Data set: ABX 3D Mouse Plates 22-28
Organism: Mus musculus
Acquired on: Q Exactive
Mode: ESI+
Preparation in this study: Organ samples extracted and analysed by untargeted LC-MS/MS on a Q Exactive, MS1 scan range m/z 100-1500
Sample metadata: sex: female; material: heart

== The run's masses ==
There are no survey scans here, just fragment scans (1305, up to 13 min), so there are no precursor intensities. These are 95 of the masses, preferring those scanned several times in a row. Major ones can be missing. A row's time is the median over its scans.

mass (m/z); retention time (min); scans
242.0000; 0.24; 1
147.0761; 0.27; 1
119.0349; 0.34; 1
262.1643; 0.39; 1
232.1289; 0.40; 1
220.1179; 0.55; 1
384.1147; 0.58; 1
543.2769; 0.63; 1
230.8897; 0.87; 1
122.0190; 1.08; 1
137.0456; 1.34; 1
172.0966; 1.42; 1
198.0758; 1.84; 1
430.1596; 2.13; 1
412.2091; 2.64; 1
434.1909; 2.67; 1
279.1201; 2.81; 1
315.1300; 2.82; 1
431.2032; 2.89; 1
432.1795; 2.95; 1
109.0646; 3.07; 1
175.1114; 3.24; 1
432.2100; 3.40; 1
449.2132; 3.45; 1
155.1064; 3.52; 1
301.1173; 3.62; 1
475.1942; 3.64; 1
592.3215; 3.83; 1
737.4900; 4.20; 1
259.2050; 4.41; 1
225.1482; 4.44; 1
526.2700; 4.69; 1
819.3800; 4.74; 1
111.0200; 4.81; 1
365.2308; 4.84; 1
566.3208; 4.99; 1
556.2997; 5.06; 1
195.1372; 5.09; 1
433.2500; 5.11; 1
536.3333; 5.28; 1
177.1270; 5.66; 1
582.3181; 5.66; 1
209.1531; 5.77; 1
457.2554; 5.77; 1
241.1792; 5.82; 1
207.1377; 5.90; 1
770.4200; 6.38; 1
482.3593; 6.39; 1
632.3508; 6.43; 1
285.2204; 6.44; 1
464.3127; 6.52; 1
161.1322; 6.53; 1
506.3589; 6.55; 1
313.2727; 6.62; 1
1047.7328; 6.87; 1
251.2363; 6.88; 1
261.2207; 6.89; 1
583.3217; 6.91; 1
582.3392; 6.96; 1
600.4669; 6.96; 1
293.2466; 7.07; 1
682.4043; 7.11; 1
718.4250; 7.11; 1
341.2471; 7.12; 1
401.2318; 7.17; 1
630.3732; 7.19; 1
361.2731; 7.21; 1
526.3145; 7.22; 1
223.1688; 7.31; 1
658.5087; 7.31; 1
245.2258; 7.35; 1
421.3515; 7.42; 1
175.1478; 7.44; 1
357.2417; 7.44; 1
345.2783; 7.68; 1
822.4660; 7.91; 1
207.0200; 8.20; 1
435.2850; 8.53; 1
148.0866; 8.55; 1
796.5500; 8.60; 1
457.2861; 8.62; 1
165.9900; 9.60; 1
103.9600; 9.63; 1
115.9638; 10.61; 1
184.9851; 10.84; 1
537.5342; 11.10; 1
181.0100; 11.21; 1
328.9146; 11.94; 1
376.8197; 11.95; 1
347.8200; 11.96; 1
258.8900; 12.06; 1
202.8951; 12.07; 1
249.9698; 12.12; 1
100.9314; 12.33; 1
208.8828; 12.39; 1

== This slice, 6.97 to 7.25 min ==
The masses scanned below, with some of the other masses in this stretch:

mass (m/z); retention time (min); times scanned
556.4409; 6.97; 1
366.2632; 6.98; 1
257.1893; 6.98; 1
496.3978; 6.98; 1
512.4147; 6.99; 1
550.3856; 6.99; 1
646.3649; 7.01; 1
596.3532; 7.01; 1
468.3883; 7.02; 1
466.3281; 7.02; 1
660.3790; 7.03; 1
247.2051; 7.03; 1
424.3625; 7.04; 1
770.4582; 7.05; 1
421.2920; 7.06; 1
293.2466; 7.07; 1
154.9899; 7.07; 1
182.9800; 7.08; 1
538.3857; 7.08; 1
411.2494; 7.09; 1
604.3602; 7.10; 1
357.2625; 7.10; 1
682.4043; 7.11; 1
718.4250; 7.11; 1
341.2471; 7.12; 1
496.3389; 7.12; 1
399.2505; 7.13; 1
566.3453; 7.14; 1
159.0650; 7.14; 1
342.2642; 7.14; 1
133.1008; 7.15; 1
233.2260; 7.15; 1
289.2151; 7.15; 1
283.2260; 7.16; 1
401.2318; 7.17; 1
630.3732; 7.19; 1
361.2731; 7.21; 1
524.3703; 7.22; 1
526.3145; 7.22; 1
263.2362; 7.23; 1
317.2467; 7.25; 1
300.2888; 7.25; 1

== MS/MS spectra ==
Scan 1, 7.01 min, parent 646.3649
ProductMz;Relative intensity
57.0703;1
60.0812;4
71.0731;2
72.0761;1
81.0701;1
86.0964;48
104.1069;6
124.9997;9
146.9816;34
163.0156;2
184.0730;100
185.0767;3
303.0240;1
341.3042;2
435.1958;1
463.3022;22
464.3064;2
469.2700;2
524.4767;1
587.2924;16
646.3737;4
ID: Best ion formula, uncertain: C30H58NNaO10P+. (p = 0.65).
Peak formulas, by exact mass: 646.3737 = C30H58NNaO10P+ precursor; 587.2924 = C27H49NaO10P+; 463.3022 = C25H44NaO6+; 146.9816 = C2H5NaO4P+; 104.1069 = C5H14NO+; 86.0964 = C5H12N+

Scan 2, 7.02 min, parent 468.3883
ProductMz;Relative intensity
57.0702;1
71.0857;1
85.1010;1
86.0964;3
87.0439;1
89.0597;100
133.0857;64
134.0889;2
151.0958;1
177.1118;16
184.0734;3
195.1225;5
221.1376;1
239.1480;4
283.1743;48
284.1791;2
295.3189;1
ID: Ion C24H54NO7+, likely [M+NH4]+ of C24H50O7; structure open. (p = 0.84).
Peak formulas, by exact mass: 283.1743 = C12H27O7+; 239.1480 = C10H23O6+; 195.1225 = C8H19O5+
Chance of each structure for C24H50O7 [M+NH4]+: Hexaethylene glycol monododecyl ether, CCCCCCCCCCCCOCCOCCOCCOCCOCCOCCO 38%; CCCCCCCCCCC(C)OCCOCCOCCOCCOCCOCCO (in silico) 5%; not listed 57%

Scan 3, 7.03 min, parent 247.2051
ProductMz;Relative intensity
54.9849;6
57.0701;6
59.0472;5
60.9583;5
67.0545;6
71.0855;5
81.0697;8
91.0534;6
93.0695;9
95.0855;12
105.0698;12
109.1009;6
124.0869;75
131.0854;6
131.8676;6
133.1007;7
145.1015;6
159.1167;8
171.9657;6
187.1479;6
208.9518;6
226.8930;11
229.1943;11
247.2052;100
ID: Best ion formula, uncertain: C17H27O+.

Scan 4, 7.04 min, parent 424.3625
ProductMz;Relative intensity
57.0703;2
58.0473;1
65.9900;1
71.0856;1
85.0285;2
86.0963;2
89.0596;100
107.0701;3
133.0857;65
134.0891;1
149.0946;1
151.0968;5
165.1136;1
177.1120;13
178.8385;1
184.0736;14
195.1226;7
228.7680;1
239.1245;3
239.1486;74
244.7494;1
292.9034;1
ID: [M+NH4]+ of C22H46O6; probably Laureth-5, CCCCCCCCCCCCOCCOCCOCCOCCOCCO or a near isomer. (p = 0.77).
Peak formulas, by exact mass: 239.1486 = C10H23O6+; 195.1226 = C8H19O5+; 151.0968 = C6H15O4+
Chance of each structure for C22H46O6 [M+NH4]+: Laureth-5, CCCCCCCCCCCCOCCOCCOCCOCCOCCO 48%; CCCCCCCCCCC(C)OCCOCCOCCOCCOCCO 17%; CCCCCCCCCC(CC)OCCOCCOCCOCCOCCO 9%; CCCCCCCC(CCCC)OCCOCCOCCOCCOCCO 4%; not listed 22%

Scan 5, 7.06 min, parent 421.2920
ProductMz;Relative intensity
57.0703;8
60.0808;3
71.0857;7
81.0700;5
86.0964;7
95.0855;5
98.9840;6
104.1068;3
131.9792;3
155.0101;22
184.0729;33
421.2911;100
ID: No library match. No formula scored well. By mass alone: 104.1068 C5H14NO+, 95.0855 C7H11+, 86.0964 C5H12N+, 81.0700 C6H9+, 71.0857 C5H11+, 60.0808 C3H10N+, 57.0703 C4H9+.

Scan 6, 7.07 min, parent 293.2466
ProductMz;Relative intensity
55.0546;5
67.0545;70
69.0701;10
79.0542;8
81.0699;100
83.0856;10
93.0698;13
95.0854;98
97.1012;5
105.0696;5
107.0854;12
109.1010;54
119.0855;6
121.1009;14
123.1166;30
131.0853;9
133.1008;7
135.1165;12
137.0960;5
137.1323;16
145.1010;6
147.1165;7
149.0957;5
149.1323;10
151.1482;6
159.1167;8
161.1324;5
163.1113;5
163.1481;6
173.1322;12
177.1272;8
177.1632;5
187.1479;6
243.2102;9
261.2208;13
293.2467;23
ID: Tentatively the lipid FA 18:3 methyl ester (C19H32O2, [M+H]+). (p = 0.59).
Peak formulas, by exact mass: 293.2467 = C19H33O2+ precursor; 261.2208 = C18H29O+; 243.2102 = C18H27+; 177.1632 = C13H21+; 177.1272 = C12H17O+; 163.1481 = C12H19+; 163.1113 = C11H15O+; 161.1324 = C12H17+; 159.1167 = C12H15+; 151.1482 = C11H19+; 149.1323 = C11H17+; 149.0957 = C10H13O+; 147.1165 = C11H15+; 145.1010 = C11H13+; 137.1323 = C10H17+; 137.0960 = C9H13O+; 135.1165 = C10H15+; 133.1008 = C10H13+; 131.0853 = C10H11+; 123.1166 = C9H15+; 121.1009 = C9H13+; 119.0855 = C9H11+; 109.1010 = C8H13+; 107.0854 = C8H11+; 105.0696 = C8H9+; 97.1012 = C7H13+; 95.0854 = C7H11+; 93.0698 = C7H9+; 83.0856 = C6H11+; 81.0699 = C6H9+; 79.0542 = C6H7+; 69.0701 = C5H9+; 67.0545 = C5H7+; 55.0546 = C4H7+

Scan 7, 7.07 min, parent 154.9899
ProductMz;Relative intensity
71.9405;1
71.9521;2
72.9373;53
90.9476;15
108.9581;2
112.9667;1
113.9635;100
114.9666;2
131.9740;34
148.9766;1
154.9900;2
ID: Likely inorganic or metal-containing ion. (p = 0.80)

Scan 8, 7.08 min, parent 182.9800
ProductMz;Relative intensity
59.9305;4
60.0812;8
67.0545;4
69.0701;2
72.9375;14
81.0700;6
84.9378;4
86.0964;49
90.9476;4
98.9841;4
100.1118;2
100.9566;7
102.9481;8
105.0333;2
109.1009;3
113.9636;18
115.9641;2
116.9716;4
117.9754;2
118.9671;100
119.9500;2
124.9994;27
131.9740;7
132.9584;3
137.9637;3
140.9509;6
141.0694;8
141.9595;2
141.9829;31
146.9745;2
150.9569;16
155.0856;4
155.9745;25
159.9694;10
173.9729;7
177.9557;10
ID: Likely inorganic or metal-containing ion. (p = 0.80)

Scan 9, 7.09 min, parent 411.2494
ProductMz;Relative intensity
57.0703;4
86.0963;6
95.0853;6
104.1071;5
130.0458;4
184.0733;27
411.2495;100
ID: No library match. No formula scored well. By mass alone: 104.1071 C5H14NO+, 95.0853 C7H11+, 86.0963 C5H12N+, 57.0703 C4H9+. Commonly read as 104.1071 (choline), though other structures fit.

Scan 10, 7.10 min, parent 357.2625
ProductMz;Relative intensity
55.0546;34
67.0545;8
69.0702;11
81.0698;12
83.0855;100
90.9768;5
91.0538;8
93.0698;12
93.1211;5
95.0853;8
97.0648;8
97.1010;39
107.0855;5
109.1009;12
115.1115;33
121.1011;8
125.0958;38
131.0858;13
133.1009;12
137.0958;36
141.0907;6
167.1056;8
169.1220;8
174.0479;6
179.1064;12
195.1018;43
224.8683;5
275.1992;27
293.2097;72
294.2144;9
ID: Best ion formula, uncertain: C20H37O5+. Another ion of the same compound would help confirm this. (p = 0.75).
Peak formulas, by exact mass: 293.2097 = C18H29O3+; 275.1992 = C18H27O2+; 195.1018 = C11H15O3+; 179.1064 = C11H15O2+; 169.1220 = C10H17O2+; 167.1056 = C10H15O2+; 141.0907 = C8H13O2+; 137.0958 = C9H13O+; 133.1009 = C10H13+; 131.0858 = C10H11+; 125.0958 = C8H13O+; 121.1011 = C9H13+; 115.1115 = C7H15O+; 109.1009 = C8H13+; 107.0855 = C8H11+; 97.1010 = C7H13+; 97.0648 = C6H9O+; 95.0853 = C7H11+; 93.0698 = C7H9+; 91.0538 = C7H7+; 83.0855 = C6H11+; 81.0698 = C6H9+; 69.0702 = C5H9+; 67.0545 = C5H7+; 55.0546 = C4H7+

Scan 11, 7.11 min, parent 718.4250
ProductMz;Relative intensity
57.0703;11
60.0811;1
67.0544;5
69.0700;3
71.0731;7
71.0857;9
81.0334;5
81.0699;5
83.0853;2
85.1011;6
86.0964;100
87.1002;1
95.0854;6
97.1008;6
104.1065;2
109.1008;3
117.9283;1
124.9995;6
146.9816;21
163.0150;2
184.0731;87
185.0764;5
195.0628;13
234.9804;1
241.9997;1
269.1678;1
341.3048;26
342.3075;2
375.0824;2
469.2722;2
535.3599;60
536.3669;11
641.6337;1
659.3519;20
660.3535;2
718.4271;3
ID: Tentatively the lipid PC 26:1;O3 (C34H66NO11P, [M+Na]+). (p = 0.65).
Peak formulas, by exact mass: 718.4271 = C34H66NNaO11P+ precursor; 659.3519 = C31H57NaO11P+; 536.3669 = C25H56NNaO7P+; 535.3599 = C29H52NaO7+; 341.3048 = C21H41O3+; 195.0628 = C8H12NaO4+; 146.9816 = C2H5NaO4P+; 97.1008 = C7H13+; 95.0854 = C7H11+; 86.0964 = C5H12N+; 85.1011 = C6H13+; 81.0699 = C6H9+; 81.0334 = C5H5O+; 71.0857 = C5H11+; 67.0544 = C5H7+; 57.0703 = C4H9+

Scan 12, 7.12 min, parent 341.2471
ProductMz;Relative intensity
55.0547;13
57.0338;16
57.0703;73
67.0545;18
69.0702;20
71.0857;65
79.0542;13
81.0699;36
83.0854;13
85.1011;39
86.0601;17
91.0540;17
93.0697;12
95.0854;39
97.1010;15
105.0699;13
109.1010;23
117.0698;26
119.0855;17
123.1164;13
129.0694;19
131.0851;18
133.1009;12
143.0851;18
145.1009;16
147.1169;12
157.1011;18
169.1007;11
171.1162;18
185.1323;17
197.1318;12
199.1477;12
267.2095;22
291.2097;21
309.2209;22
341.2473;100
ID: Best ion formula, uncertain: C23H33O2+. (p = 0.57).
Peak formulas, by exact mass: 341.2473 = C23H33O2+ precursor; 309.2209 = C22H29O+; 291.2097 = C22H27+; 267.2095 = C20H27+; 199.1477 = C15H19+; 197.1318 = C15H17+; 185.1323 = C14H17+; 171.1162 = C13H15+; 169.1007 = C13H13+; 157.1011 = C12H13+; 147.1169 = C11H15+; 145.1009 = C11H13+; 143.0851 = C11H11+; 133.1009 = C10H13+; 131.0851 = C10H11+; 129.0694 = C10H9+; 123.1164 = C9H15+; 119.0855 = C9H11+; 117.0698 = C9H9+; 109.1010 = C8H13+; 105.0699 = C8H9+; 97.1010 = C7H13+; 95.0854 = C7H11+; 93.0697 = C7H9+; 91.0540 = C7H7+; 85.1011 = C6H13+; 83.0854 = C6H11+; 81.0699 = C6H9+; 79.0542 = C6H7+; 71.0857 = C5H11+; 69.0702 = C5H9+; 67.0545 = C5H7+; 57.0703 = C4H9+; 57.0338 = C3H5O+; 55.0547 = C4H7+

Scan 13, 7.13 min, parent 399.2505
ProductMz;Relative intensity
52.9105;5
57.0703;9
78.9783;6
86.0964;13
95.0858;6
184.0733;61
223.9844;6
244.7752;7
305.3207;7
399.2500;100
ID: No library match. Ranked ion formulas (unconfirmed): C17H39N2O6S+, score 0.10. By mass alone: 95.0858 C7H11+, 86.0964 C5H12N+, 57.0703 C4H9+.

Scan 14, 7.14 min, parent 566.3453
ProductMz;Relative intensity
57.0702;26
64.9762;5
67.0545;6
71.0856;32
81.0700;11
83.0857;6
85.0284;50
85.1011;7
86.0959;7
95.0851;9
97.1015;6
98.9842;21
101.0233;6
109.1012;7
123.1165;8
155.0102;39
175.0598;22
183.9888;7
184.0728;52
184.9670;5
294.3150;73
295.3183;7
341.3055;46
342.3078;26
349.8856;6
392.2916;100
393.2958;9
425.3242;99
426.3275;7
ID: Best ion formula, uncertain: C27H53NO9P+. (p = 0.67).
Peak formulas, by exact mass: 425.3242 = C25H45O5+; 392.2916 = C20H43NO4P+; 341.3055 = C21H41O3+; 294.3150 = C20H40N+; 184.0728 = C5H15NO4P+; 175.0598 = C7H11O5+; 155.0102 = C3H8O5P+; 123.1165 = C9H15+; 109.1012 = C8H13+; 101.0233 = C4H5O3+; 98.9842 = H4O4P+; 97.1015 = C7H13+; 95.0851 = C7H11+; 86.0959 = C5H12N+; 85.1011 = C6H13+; 85.0284 = C4H5O2+; 83.0857 = C6H11+; 81.0700 = C6H9+; 71.0856 = C5H11+; 67.0545 = C5H7+; 57.0702 = C4H9+

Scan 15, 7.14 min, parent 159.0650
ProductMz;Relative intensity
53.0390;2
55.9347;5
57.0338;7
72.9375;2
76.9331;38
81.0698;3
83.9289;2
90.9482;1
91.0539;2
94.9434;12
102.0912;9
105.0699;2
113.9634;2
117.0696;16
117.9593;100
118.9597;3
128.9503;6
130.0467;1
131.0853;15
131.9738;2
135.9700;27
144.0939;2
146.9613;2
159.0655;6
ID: Likely inorganic or metal-containing ion. This scan alone may not settle the call. (p = 0.78)

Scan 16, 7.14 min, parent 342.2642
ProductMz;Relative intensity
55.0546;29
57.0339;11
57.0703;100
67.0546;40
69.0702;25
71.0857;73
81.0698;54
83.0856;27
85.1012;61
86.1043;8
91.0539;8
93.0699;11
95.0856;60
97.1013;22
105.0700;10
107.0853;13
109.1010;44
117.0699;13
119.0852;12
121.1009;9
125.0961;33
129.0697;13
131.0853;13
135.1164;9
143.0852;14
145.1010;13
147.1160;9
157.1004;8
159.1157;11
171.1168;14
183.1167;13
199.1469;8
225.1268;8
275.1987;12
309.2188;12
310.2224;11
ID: Best ion formula, uncertain: C19H36NO4+. (p = 0.80).
Peak formulas, by exact mass: 183.1167 = C14H15+; 171.1168 = C13H15+; 159.1157 = C12H15+; 157.1004 = C12H13+; 147.1160 = C11H15+; 145.1010 = C11H13+; 143.0852 = C11H11+; 135.1164 = C10H15+; 131.0853 = C10H11+; 129.0697 = C10H9+; 125.0961 = C8H13O+; 121.1009 = C9H13+; 119.0852 = C9H11+; 117.0699 = C9H9+; 109.1010 = C8H13+; 107.0853 = C8H11+; 105.0700 = C8H9+; 97.1013 = C7H13+; 95.0856 = C7H11+; 93.0699 = C7H9+; 91.0539 = C7H7+; 85.1012 = C6H13+; 83.0856 = C6H11+; 81.0698 = C6H9+; 71.0857 = C5H11+; 69.0702 = C5H9+; 67.0546 = C5H7+; 57.0703 = C4H9+; 57.0339 = C3H5O+; 55.0546 = C4H7+

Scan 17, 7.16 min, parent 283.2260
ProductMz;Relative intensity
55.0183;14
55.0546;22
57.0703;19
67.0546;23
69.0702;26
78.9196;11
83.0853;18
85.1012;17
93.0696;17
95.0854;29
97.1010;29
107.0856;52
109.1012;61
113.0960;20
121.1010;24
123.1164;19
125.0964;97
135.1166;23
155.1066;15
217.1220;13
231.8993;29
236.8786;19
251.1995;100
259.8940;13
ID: Tentatively the lipid FA 16:2;O methyl ester (C17H30O3, [M+H]+). (p = 0.57).
Peak formulas, by exact mass: 251.1995 = C16H27O2+; 155.1066 = C9H15O2+; 135.1166 = C10H15+; 125.0964 = C8H13O+; 123.1164 = C9H15+; 121.1010 = C9H13+; 113.0960 = C7H13O+; 109.1012 = C8H13+; 107.0856 = C8H11+; 97.1010 = C7H13+; 95.0854 = C7H11+; 93.0696 = C7H9+; 85.1012 = C6H13+; 83.0853 = C6H11+; 69.0702 = C5H9+; 67.0546 = C5H7+; 57.0703 = C4H9+; 55.0546 = C4H7+; 55.0183 = C3H3O+

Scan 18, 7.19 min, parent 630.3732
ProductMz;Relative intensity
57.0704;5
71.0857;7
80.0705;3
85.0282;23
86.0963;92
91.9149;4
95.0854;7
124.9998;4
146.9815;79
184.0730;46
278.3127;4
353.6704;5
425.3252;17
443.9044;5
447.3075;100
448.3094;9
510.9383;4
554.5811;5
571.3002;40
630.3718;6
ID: Tentatively the lipid PC 22:1;O (C30H58NO9P, [M+Na]+). (p = 0.64).
Peak formulas, by exact mass: 630.3718 = C30H58NNaO9P+ precursor; 571.3002 = C27H49NaO9P+; 447.3075 = C25H44NaO5+; 425.3252 = C25H45O5+; 146.9815 = C2H5NaO4P+; 95.0854 = C7H11+; 86.0963 = C5H12N+; 85.0282 = C4H5O2+; 71.0857 = C5H11+; 57.0704 = C4H9+

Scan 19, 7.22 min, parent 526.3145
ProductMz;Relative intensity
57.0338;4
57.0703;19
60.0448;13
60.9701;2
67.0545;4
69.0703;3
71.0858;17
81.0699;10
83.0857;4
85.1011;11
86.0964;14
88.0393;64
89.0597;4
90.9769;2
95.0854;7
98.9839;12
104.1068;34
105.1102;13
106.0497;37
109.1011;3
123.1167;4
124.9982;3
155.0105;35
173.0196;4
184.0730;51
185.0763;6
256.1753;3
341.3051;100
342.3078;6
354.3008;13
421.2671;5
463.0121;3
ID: Tentatively the lipid LPS 18:0 (C24H48NO9P, [M+H]+). (p = 0.92).
Peak formulas, by exact mass: 354.3008 = C21H40NO3+; 341.3051 = C21H41O3+; 184.0730 = C5H15NO4P+; 155.0105 = C3H8O5P+; 123.1167 = C9H15+; 106.0497 = C3H8NO3+; 104.1068 = C5H14NO+; 98.9839 = H4O4P+; 95.0854 = C7H11+; 89.0597 = C4H9O2+; 88.0393 = C3H6NO2+; 86.0964 = C5H12N+; 85.1011 = C6H13+; 81.0699 = C6H9+; 71.0858 = C5H11+; 67.0545 = C5H7+; 60.0448 = C2H6NO+; 57.0703 = C4H9+

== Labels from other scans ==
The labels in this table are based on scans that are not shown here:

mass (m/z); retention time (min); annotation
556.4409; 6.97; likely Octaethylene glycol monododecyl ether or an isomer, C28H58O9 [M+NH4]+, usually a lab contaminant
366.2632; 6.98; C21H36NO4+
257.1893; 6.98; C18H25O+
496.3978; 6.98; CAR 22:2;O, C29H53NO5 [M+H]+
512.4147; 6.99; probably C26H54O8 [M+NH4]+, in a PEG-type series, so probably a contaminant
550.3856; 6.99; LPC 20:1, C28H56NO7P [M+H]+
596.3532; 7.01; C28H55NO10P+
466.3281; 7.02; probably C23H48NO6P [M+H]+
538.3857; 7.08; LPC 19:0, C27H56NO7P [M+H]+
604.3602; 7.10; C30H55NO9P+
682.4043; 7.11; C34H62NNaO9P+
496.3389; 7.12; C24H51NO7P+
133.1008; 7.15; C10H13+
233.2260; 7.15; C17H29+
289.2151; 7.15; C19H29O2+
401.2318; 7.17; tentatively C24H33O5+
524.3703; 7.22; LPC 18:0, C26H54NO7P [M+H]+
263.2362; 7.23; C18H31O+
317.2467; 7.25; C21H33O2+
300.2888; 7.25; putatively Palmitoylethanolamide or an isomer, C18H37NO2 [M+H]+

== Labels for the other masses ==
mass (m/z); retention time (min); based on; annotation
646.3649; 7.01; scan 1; tentatively C30H58NNaO10P+
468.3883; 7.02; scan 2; probably C24H50O7 [M+NH4]+, in a PEG-type series, so probably a contaminant
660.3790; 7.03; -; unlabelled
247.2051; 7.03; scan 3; tentatively C17H27O+
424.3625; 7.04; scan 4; likely Laureth-5 or an isomer, C22H46O6 [M+NH4]+, usually a lab contaminant
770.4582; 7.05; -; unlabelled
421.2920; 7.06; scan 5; unlabelled
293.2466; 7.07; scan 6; tentatively FA 18:3 methyl ester, C19H32O2 [M+H]+
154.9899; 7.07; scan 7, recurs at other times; probably an inorganic or metal-containing ion (perhaps background, or a peak's tail)
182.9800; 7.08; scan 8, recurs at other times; probably an inorganic or metal-containing ion (perhaps background, or a peak's tail)
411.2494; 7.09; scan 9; unlabelled
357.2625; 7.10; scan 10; tentatively C20H37O5+
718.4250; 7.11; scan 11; tentatively PC 26:1;O3, C34H66NO11P [M+Na]+
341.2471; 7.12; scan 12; tentatively C23H33O2+
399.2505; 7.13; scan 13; unlabelled
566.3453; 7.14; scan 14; tentatively C27H53NO9P+
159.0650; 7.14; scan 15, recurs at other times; probably an inorganic or metal-containing ion (perhaps background, or a peak's tail)
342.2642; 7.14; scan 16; tentatively C19H36NO4+
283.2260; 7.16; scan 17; tentatively FA 16:2;O methyl ester, C17H30O3 [M+H]+
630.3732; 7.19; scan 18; tentatively PC 22:1;O, C30H58NO9P [M+Na]+
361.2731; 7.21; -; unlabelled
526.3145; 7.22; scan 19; tentatively LPS 18:0, C24H48NO9P [M+H]+